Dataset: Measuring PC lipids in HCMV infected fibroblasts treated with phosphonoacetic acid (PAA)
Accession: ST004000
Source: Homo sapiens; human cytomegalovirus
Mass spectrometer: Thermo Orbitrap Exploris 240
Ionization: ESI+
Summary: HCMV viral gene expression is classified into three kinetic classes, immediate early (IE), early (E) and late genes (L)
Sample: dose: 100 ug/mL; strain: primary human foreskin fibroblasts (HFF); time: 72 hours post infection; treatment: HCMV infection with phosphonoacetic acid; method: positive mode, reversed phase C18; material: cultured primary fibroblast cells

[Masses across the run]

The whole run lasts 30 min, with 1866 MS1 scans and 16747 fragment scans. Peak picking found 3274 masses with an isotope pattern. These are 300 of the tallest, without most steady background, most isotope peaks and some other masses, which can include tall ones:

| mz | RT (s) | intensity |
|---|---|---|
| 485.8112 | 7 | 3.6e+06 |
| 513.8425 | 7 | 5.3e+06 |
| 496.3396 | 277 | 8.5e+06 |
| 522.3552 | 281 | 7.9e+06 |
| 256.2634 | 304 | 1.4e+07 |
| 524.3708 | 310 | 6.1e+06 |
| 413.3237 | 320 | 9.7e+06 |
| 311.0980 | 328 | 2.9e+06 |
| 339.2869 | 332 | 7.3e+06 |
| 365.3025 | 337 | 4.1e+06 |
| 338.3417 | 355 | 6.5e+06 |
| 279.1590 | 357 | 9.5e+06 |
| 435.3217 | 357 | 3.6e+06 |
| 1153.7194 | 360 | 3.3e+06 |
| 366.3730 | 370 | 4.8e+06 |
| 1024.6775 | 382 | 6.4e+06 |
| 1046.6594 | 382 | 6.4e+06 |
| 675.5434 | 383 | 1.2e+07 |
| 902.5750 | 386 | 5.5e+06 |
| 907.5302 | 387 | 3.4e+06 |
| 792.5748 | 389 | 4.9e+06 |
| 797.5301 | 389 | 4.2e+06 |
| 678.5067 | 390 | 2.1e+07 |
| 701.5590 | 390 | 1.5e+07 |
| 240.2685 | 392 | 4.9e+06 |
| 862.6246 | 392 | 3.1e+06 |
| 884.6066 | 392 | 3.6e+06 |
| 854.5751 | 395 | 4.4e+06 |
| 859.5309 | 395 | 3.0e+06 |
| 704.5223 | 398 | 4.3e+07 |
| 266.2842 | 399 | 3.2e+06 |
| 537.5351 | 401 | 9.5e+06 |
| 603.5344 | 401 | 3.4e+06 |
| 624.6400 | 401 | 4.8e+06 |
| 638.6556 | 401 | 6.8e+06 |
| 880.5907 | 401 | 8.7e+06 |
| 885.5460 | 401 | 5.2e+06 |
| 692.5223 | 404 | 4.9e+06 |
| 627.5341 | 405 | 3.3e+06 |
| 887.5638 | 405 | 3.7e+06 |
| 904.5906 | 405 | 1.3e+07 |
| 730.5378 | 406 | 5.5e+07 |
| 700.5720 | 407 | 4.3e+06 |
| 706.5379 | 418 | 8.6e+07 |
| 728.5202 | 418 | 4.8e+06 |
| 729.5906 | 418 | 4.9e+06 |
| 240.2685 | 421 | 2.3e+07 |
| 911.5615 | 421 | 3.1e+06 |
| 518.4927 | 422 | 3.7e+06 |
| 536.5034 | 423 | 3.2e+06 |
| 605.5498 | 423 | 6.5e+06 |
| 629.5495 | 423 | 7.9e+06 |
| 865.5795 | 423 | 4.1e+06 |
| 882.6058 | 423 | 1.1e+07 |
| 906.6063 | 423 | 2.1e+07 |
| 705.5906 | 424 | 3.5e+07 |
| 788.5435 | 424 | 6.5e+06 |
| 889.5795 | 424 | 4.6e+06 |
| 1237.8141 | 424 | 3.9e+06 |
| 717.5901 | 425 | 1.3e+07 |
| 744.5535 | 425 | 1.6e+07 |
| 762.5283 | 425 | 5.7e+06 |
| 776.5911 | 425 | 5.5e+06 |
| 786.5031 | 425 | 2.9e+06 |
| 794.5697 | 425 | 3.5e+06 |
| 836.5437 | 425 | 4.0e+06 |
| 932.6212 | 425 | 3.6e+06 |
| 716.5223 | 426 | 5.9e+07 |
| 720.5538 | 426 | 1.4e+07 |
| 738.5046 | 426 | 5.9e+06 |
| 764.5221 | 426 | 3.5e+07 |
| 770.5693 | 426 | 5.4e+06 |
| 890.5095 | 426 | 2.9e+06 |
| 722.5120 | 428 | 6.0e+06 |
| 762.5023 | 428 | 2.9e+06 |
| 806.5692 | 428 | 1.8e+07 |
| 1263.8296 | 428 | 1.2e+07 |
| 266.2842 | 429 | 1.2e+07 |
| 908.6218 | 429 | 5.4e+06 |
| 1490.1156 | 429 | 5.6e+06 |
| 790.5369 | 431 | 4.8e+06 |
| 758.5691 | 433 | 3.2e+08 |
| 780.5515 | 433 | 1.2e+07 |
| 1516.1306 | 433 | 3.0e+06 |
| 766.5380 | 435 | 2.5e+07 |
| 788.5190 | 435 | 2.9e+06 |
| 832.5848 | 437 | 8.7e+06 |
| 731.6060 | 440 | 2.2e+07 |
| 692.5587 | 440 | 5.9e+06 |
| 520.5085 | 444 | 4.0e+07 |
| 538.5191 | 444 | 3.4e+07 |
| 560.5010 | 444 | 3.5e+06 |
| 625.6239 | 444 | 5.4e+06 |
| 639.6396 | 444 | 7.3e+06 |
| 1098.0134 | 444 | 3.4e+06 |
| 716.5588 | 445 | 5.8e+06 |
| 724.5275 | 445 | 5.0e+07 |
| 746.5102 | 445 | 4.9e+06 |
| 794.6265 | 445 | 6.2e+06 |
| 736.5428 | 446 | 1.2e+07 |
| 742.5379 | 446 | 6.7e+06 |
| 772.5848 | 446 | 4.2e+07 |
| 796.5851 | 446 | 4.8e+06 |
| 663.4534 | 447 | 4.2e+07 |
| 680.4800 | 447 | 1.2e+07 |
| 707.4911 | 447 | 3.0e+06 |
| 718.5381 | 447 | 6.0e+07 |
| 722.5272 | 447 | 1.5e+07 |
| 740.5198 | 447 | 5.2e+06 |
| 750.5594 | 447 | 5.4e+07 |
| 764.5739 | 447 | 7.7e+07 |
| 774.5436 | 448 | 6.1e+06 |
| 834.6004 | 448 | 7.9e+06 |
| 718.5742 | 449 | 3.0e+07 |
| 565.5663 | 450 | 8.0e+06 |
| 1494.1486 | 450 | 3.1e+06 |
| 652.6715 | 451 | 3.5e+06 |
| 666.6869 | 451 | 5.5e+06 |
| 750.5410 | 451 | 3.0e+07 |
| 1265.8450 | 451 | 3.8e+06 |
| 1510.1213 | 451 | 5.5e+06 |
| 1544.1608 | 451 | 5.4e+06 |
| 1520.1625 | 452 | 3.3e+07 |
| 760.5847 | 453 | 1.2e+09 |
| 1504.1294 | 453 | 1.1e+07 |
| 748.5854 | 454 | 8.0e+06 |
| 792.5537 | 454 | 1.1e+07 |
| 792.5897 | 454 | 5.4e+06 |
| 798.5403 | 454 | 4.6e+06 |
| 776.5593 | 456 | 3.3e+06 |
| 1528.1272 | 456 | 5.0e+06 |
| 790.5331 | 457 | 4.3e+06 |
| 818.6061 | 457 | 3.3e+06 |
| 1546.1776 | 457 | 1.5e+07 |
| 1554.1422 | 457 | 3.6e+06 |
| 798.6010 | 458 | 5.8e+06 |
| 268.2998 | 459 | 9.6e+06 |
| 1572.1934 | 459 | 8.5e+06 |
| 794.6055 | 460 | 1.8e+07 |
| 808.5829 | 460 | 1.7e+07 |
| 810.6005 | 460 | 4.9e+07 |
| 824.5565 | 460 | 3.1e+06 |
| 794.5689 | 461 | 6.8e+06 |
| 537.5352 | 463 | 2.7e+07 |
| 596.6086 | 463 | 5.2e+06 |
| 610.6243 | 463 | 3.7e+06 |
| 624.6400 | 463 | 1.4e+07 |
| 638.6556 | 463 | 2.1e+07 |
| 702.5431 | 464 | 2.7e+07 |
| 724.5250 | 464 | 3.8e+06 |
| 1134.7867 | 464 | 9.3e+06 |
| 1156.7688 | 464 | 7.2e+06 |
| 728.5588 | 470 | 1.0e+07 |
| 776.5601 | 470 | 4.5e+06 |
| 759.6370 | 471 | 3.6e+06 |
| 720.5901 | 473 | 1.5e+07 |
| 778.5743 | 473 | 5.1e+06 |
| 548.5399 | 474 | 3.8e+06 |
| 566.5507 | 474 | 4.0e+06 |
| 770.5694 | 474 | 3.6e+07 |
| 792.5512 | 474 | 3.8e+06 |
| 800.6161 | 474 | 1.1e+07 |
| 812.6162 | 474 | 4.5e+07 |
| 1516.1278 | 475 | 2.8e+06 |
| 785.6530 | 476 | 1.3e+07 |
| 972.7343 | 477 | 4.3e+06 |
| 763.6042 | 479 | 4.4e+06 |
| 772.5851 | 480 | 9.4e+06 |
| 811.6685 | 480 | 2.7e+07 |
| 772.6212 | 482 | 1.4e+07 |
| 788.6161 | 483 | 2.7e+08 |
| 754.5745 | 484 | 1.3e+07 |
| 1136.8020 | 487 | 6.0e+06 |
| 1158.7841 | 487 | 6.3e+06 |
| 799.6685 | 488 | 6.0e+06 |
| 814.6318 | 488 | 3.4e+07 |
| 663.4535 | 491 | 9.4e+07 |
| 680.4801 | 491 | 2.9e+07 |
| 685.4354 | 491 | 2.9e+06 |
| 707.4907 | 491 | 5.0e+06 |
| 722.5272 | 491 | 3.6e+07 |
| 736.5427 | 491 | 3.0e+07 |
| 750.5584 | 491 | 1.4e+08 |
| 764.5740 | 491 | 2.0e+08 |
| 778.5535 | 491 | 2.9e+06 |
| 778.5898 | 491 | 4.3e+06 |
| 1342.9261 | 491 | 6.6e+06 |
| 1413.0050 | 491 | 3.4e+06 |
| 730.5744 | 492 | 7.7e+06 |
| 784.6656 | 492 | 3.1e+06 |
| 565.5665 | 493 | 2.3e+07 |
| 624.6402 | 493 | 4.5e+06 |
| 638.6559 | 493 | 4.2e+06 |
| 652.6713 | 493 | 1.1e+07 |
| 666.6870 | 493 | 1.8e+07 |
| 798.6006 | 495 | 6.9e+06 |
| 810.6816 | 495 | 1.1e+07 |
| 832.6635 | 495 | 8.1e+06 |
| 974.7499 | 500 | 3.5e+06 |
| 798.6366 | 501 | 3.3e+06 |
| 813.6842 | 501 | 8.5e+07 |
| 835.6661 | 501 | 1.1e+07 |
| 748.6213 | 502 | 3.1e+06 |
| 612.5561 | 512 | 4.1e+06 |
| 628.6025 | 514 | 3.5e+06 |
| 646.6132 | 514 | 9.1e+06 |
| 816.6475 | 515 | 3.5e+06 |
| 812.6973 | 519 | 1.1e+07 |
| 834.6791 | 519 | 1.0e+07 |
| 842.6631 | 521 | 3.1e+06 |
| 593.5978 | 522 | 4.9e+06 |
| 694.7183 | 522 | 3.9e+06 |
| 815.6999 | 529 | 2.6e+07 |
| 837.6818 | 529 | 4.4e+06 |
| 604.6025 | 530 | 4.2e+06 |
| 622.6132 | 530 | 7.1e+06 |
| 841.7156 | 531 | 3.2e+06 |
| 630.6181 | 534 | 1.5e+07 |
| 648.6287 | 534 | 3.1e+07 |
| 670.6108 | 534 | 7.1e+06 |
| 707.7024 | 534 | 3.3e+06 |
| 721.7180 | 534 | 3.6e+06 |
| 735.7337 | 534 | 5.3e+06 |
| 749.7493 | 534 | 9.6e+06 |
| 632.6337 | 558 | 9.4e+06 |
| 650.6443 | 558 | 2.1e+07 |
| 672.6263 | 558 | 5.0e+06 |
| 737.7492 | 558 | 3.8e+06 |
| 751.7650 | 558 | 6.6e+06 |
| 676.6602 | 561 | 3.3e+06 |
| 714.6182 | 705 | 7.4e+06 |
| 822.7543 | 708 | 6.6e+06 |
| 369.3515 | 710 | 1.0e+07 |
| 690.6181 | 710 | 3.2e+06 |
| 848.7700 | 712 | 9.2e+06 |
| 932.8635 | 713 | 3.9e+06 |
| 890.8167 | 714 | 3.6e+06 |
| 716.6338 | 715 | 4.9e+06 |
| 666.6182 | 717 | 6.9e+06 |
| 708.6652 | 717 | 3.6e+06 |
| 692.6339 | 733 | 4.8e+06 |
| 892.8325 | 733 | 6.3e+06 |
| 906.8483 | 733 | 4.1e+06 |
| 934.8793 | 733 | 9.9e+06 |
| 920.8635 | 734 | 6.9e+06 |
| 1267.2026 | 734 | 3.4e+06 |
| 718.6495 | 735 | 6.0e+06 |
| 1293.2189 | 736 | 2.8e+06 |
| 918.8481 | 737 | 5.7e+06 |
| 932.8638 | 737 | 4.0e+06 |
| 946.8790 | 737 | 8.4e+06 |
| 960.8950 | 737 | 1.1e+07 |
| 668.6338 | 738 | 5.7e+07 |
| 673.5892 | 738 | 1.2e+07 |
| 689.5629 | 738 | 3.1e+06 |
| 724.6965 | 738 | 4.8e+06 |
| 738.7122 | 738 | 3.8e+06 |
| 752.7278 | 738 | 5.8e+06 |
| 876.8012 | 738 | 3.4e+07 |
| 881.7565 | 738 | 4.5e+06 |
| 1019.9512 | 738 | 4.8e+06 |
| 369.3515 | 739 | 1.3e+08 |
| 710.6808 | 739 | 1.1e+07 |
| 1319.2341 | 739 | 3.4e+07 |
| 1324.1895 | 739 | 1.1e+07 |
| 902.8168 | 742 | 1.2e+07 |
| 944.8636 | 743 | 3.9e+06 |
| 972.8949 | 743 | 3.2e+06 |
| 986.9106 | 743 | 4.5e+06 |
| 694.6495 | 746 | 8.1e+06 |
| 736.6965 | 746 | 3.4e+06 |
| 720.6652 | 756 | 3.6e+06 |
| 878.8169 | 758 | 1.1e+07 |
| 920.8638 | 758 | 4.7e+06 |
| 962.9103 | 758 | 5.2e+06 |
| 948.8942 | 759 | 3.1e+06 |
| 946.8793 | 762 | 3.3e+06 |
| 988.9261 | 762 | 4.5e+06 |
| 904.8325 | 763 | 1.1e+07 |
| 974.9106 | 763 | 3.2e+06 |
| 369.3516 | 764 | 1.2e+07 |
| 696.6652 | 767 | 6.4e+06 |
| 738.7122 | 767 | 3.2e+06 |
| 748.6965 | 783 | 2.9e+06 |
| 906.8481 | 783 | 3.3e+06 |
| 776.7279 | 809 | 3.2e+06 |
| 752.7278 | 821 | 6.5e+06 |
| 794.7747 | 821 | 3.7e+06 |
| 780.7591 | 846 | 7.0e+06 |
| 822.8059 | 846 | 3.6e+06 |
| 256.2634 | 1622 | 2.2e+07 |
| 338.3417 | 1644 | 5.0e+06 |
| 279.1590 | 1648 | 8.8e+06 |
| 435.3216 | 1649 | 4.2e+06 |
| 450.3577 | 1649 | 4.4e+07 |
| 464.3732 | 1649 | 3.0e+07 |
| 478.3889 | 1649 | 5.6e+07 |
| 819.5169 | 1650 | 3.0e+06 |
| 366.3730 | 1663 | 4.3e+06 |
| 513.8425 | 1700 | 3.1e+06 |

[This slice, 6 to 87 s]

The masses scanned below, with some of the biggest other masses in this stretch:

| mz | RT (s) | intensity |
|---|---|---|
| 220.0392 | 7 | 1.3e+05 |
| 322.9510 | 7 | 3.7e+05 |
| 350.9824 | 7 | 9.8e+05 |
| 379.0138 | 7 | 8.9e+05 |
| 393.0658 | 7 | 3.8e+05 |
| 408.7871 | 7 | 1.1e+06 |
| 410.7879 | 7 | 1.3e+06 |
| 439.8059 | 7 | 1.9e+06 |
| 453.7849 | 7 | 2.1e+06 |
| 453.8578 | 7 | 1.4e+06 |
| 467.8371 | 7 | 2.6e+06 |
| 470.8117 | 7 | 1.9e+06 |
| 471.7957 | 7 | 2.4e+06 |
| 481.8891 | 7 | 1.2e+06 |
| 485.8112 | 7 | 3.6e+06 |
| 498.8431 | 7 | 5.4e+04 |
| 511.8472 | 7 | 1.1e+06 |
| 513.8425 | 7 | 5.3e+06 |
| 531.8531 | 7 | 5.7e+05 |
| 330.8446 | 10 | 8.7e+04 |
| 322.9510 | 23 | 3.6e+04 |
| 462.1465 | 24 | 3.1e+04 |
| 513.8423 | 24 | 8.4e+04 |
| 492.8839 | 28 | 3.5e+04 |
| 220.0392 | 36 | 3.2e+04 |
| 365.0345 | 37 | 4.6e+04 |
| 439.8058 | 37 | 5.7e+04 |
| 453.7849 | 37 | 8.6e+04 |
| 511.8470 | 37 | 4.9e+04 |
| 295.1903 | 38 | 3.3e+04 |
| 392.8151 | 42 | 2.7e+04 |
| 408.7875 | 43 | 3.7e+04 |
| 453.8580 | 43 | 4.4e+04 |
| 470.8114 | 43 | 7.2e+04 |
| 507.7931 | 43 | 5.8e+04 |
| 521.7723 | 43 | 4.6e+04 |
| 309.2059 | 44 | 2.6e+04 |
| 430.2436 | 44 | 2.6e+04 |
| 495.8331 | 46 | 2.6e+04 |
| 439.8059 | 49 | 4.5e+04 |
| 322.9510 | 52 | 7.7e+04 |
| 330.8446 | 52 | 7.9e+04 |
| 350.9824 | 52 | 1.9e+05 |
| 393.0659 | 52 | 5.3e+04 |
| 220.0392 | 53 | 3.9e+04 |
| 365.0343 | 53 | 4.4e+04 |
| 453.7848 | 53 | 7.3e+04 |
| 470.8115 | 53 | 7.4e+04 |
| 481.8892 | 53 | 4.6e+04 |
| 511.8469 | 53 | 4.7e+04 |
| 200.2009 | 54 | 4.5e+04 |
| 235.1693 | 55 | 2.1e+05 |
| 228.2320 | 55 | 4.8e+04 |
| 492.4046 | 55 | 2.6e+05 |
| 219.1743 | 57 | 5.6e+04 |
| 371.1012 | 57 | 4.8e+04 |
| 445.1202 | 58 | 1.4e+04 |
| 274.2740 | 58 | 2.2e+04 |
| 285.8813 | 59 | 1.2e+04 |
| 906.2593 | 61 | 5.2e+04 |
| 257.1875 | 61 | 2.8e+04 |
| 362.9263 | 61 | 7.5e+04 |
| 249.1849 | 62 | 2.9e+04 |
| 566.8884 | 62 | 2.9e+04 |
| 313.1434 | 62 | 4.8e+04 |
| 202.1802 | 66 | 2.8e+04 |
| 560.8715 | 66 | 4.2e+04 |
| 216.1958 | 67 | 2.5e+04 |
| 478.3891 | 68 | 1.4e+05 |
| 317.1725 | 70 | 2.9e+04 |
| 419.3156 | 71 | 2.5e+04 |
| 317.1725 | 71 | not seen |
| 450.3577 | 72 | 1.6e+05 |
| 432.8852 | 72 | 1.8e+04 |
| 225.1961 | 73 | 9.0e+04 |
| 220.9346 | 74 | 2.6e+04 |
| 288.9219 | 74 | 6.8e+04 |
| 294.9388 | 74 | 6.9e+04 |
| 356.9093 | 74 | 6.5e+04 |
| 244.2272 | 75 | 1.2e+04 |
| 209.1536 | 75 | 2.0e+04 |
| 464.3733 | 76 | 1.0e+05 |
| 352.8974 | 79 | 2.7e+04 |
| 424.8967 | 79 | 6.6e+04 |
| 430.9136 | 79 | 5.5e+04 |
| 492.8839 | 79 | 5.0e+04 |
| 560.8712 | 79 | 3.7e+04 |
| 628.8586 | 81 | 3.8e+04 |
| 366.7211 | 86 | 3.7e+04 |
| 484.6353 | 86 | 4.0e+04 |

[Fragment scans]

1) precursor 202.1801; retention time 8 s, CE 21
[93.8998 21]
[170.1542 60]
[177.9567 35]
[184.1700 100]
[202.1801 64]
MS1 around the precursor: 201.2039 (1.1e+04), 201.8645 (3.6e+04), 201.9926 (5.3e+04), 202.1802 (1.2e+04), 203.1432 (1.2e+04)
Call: Likely formula C11H23NO2 ([M+H]+, ion C11H24NO2+). The spectrum may be mixed.
Ranked candidates for C11H23NO2 [M+H]+:
- 11-aminoundecanoicacid, NCCCCCCCCCCC(=O)O 0.22
- 4-(heptylamino)butanoic acid, CCCCCCCNCCCC(=O)O 0.04
- other 0.74
Annotated peaks:
- 202.1801 C11H24NO2+ precursor
- 184.1700 C11H22NO+ (H2O lost)
- 170.1542 C10H20NO+ (CH4O lost)

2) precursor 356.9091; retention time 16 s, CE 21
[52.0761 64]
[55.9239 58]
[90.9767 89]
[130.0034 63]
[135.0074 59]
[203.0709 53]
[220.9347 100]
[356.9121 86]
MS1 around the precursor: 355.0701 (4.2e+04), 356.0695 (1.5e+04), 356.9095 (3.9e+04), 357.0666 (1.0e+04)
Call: Likely inorganic or metal-containing ion. A better scan would help confirm this.

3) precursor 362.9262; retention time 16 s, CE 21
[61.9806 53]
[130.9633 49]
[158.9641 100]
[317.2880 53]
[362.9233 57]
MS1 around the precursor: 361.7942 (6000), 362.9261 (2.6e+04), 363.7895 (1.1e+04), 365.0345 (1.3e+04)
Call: Likely salt cluster ion.

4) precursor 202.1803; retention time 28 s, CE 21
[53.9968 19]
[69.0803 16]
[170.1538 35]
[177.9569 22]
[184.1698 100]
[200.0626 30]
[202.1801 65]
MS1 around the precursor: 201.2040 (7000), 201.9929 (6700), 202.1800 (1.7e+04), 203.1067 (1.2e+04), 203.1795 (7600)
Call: Likely formula C11H23NO2 ([M+H]+, ion C11H24NO2+).
Ranked candidates for C11H23NO2 [M+H]+:
- 11-aminoundecanoicacid, NCCCCCCCCCCC(=O)O 0.10
- other 0.90
Annotated peaks:
- 202.1801 C11H24NO2+ precursor
- 184.1698 C11H22NO+ (H2O lost)
- 170.1538 C10H20NO+ (CH4O lost)

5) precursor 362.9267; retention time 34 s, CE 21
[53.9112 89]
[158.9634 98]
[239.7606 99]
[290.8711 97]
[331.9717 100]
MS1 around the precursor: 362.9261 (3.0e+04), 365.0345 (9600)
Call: Likely salt cluster ion.

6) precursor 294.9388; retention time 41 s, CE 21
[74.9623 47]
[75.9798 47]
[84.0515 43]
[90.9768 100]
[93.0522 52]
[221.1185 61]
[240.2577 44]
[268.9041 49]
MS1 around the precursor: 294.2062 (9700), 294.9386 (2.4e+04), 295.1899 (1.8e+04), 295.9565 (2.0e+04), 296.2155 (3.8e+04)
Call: Likely salt cluster ion. A better scan would help confirm this. The spectrum may be mixed.

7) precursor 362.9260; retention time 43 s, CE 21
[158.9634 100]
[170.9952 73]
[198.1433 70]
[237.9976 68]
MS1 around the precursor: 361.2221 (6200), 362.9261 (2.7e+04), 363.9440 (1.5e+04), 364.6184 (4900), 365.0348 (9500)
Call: Likely salt cluster ion. A better scan would help confirm this.

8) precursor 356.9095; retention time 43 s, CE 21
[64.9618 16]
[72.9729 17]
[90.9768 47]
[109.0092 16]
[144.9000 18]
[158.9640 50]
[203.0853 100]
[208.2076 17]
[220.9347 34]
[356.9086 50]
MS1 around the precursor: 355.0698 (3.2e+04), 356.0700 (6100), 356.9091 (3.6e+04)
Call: Likely inorganic or metal-containing ion.

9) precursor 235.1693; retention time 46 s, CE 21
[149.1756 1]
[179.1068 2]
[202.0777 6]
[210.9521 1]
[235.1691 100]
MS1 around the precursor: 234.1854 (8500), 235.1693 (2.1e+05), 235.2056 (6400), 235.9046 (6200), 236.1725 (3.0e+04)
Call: Ion formula probably C15H23O2+.

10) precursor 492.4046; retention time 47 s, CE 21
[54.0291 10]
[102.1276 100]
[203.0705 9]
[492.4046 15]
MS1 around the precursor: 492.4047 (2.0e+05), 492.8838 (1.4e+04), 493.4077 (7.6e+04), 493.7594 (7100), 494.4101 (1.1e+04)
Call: Ion formula probably C30H54NO4+. A better scan would help confirm this.
Annotated peaks:
- 492.4046 C30H54NO4+ precursor
- 203.0705 C12H11O3+
- 102.1276 C6H16N+

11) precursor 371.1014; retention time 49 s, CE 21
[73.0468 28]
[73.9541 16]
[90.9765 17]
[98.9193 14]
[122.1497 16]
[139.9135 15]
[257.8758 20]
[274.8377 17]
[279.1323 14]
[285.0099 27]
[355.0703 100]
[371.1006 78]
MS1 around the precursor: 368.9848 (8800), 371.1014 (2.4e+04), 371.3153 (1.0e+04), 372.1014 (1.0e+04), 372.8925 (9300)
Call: Likely siloxane background ion. A better scan would help confirm this.

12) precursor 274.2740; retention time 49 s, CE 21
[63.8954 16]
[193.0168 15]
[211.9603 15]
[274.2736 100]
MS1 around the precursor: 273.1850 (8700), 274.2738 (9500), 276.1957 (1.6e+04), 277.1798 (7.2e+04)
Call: Ion formula probably C16H36NO2+.

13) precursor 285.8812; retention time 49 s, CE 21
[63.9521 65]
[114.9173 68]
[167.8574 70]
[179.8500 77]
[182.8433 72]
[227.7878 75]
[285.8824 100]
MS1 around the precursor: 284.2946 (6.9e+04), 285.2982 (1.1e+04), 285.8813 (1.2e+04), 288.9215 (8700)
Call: Likely inorganic or metal-containing ion.

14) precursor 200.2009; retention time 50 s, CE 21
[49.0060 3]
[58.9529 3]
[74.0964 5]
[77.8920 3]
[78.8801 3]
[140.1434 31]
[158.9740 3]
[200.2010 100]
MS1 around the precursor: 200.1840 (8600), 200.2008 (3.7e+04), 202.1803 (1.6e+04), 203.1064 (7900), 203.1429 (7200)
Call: Composition C12H26NO+; not identified further. A better scan would help confirm this.
Annotated peaks:
- 200.2010 C12H26NO+ precursor
- 140.1434 C9H18N+ (C3H8O lost)
- 74.0964 C4H12N+ (C8H14O lost)

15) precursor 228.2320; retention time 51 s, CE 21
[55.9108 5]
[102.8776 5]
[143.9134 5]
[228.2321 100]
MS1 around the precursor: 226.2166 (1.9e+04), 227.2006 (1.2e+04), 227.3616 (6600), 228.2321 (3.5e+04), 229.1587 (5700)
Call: Ion formula probably C14H30NO+. A better scan would help confirm this.

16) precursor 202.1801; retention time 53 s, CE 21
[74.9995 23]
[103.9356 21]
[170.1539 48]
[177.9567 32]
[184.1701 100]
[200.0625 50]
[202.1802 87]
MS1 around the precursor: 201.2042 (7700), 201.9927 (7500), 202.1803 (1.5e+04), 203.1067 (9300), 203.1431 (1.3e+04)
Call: Likely formula C11H23NO2 ([M+H]+, ion C11H24NO2+). A better scan would help confirm this.
Ranked candidates for C11H23NO2 [M+H]+:
- 11-aminoundecanoicacid, NCCCCCCCCCCC(=O)O 0.26
- other 0.74
Annotated peaks:
- 202.1802 C11H24NO2+ precursor
- 184.1701 C11H22NO+ (H2O lost)
- 170.1539 C10H20NO+ (CH4O lost)

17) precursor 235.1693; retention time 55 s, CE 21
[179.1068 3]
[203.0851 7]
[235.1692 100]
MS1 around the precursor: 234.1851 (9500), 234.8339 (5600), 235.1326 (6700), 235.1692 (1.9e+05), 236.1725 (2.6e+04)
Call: Ion formula probably C15H23O2+. A better scan would help confirm this.

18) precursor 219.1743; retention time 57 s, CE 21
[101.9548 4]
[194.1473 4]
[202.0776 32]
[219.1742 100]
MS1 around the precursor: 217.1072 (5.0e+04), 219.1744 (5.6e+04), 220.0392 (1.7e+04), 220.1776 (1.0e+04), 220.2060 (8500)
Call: Ion formula probably C15H23O+. A better scan would help confirm this.

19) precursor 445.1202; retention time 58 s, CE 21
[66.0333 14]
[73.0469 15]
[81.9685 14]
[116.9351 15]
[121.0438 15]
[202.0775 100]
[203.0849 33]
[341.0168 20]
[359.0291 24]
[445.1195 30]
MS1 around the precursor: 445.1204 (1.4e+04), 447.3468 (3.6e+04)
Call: Likely siloxane background ion.

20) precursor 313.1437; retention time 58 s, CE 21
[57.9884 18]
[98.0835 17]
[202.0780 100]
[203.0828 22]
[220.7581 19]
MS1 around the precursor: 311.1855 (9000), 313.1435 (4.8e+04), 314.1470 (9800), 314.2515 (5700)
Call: Ion formula probably C19H21O4+. A better scan would help confirm this.
Annotated peaks:
- 202.0780 C16H10+•

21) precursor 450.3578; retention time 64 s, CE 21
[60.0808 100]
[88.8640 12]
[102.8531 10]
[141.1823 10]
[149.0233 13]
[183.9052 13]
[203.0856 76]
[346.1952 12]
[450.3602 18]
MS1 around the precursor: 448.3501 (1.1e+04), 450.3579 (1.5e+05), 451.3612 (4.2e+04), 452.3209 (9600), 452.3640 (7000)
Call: Ion formula probably C27H48NO4+.

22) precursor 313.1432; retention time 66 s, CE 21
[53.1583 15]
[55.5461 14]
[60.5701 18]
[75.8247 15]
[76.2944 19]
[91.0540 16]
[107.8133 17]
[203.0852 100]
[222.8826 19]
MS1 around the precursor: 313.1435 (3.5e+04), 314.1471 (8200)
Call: Ion formula probably C19H21O4+. Much of the strong signal is not assigned to this ion.

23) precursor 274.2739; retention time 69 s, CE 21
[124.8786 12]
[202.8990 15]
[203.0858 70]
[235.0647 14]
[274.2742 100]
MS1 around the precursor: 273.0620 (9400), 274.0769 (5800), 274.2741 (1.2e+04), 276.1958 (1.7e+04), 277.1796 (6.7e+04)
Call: Ion formula probably C16H36NO2+. Much of the strong signal is not assigned to this ion.

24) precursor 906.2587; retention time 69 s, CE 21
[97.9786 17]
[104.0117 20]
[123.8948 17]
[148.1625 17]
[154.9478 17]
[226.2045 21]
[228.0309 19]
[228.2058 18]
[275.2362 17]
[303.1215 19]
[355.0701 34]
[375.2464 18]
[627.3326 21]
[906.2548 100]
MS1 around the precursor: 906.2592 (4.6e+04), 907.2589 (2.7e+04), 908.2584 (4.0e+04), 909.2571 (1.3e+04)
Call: Likely siloxane background ion. A better scan would help confirm this.

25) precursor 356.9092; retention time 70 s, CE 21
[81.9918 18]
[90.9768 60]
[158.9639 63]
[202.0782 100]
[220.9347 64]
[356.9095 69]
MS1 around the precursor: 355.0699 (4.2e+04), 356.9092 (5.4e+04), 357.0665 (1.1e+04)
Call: Likely inorganic or metal-containing ion.

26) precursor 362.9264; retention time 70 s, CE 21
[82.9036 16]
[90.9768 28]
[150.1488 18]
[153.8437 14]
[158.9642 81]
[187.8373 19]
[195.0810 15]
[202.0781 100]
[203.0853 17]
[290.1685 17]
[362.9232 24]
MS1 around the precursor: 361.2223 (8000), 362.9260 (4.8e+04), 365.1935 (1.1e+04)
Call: Likely salt cluster ion.

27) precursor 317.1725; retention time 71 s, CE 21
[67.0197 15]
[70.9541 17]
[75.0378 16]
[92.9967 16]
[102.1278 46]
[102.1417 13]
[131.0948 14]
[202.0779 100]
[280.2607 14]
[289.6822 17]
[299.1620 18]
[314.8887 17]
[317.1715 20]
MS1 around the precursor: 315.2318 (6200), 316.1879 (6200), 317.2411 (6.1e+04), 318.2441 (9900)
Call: Precursor loses H2O to 299.1620.

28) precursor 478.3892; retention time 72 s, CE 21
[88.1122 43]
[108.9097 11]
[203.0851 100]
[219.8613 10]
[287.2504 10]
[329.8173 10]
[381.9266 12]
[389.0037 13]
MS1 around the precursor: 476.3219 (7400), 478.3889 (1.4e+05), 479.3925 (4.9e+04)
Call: Ion formula probably C29H52NO4+.

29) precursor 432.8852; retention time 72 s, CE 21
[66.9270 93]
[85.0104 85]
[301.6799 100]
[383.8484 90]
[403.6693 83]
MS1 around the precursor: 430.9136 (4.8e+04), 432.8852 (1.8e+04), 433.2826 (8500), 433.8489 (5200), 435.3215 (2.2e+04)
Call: Likely inorganic or metal-containing ion.

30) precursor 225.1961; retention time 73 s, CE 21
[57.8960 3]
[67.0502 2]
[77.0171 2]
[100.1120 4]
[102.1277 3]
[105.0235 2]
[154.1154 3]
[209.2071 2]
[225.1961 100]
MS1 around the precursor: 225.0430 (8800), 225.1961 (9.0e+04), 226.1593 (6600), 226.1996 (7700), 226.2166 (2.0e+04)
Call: Tentatively Dicyclohexylurea, O=C(NC1CCCCC1)NC1CCCCC1 (C13H24N2O, [M+H]+).

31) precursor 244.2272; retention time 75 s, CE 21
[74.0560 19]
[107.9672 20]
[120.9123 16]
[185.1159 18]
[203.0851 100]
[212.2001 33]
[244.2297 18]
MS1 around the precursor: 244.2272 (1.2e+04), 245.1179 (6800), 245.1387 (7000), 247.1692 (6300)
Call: Ion formula probably C14H30NO2+. A better scan would help confirm this. Much of the strong signal is not assigned to this ion.

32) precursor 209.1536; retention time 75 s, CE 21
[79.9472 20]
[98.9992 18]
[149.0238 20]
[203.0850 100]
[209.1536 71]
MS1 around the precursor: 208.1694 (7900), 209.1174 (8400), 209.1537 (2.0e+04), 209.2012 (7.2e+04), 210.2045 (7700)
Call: Ion formula probably C13H21O2+. The spectrum may be mixed.

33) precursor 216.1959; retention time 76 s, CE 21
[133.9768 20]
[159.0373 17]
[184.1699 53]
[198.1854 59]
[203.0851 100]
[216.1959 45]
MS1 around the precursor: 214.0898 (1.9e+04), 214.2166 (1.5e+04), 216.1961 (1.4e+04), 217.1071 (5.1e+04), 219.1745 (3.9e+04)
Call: Likely formula C12H25NO2 ([M+H]+, ion C12H26NO2+).

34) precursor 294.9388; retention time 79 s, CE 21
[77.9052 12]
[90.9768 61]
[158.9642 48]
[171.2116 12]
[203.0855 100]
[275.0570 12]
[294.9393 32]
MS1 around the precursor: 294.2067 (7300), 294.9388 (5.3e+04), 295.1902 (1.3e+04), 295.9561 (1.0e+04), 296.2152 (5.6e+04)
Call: Likely salt cluster ion.

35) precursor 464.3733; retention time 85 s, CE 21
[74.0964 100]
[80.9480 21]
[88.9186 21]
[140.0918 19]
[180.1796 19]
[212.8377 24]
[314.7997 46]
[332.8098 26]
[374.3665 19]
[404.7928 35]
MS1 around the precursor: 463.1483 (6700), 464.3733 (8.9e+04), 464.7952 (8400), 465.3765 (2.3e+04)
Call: Ion formula probably C28H50NO4+. Much of the strong signal is not assigned to this ion.

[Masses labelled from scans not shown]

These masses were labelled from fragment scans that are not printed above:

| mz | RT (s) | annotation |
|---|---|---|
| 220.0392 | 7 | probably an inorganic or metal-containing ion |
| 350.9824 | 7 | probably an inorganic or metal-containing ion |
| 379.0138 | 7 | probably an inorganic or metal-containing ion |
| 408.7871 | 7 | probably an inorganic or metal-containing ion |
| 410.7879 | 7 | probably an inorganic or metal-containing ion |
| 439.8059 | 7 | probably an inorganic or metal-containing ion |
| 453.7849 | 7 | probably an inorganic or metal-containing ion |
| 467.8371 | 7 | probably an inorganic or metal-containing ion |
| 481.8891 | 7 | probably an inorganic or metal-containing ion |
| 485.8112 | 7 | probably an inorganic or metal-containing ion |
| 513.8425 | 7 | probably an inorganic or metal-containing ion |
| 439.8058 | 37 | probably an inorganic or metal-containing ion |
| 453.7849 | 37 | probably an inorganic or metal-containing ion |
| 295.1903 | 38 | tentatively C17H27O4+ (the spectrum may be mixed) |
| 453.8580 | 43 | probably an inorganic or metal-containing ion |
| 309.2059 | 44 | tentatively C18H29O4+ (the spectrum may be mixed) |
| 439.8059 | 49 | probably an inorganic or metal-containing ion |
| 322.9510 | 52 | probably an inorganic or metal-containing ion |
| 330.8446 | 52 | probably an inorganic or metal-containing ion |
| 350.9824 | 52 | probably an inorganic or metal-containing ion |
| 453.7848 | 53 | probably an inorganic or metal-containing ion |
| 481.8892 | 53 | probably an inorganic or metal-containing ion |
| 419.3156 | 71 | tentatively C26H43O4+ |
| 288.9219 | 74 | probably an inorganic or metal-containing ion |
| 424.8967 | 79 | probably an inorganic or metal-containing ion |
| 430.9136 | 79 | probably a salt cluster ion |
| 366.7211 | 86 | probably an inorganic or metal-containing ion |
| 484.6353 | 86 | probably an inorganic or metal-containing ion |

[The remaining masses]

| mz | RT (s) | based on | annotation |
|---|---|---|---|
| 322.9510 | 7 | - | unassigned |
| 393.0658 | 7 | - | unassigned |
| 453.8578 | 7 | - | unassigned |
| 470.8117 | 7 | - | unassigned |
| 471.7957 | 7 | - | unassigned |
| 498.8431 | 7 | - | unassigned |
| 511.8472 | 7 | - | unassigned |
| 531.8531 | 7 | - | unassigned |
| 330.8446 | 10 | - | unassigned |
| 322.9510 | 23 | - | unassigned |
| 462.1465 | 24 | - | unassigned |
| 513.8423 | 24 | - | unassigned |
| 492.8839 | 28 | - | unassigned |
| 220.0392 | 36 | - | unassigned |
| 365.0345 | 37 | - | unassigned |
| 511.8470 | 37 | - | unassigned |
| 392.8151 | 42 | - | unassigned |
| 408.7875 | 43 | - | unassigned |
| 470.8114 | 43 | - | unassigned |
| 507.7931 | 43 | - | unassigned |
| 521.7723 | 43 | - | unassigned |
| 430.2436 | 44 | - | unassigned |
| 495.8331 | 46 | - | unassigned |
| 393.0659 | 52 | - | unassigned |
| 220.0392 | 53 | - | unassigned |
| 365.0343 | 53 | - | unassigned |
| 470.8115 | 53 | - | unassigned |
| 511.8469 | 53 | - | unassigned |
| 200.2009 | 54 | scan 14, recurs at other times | probably C12H26NO+ (perhaps background, or a peak's tail) |
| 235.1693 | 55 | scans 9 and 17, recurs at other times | tentatively C15H23O2+ (perhaps background, or a peak's tail) |
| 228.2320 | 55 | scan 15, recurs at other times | tentatively C14H30NO+ (perhaps background, or a peak's tail) |
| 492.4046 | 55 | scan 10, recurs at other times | tentatively C30H54NO4+ (perhaps background, or a peak's tail) |
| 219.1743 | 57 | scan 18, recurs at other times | tentatively C15H23O+ (perhaps background, or a peak's tail) |
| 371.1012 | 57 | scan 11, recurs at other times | probably a siloxane background ion (perhaps background, or a peak's tail) |
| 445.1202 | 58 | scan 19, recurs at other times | probably a siloxane background ion (perhaps background, or a peak's tail) |
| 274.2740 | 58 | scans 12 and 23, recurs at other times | tentatively C16H36NO2+ (perhaps background, or a peak's tail) |
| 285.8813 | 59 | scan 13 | probably an inorganic or metal-containing ion |
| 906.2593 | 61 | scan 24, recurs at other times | probably a siloxane background ion (perhaps background, or a peak's tail) |
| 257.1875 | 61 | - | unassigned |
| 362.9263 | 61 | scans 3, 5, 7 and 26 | probably a salt cluster ion |
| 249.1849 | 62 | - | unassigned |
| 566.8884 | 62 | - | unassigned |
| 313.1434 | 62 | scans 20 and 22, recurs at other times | tentatively C19H21O4+ (perhaps background, or a peak's tail) |
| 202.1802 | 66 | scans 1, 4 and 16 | probably C11H23NO2 [M+H]+ (the spectrum may be mixed) |
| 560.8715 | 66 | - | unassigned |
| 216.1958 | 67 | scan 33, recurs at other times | probably C12H25NO2 [M+H]+ (perhaps background, or a peak's tail) |
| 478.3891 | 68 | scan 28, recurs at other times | tentatively C29H52NO4+ (perhaps background, or a peak's tail) |
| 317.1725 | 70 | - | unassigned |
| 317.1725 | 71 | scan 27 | unassigned |
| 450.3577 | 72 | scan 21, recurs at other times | tentatively C27H48NO4+ (perhaps background, or a peak's tail) |
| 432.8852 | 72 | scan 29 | probably an inorganic or metal-containing ion |
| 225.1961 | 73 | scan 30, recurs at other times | tentatively Dicyclohexylurea, C13H24N2O [M+H]+, usually a lab contaminant (perhaps background, or a peak's tail) |
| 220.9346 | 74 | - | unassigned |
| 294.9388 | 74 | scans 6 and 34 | probably a salt cluster ion |
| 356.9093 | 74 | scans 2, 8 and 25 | probably an inorganic or metal-containing ion |
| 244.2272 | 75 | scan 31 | tentatively C14H30NO2+ (the spectrum may be mixed) |
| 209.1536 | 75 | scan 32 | tentatively C13H21O2+ (the spectrum may be mixed) |
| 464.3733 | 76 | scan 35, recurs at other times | tentatively C28H50NO4+ (the spectrum may be mixed) (perhaps background, or a peak's tail) |
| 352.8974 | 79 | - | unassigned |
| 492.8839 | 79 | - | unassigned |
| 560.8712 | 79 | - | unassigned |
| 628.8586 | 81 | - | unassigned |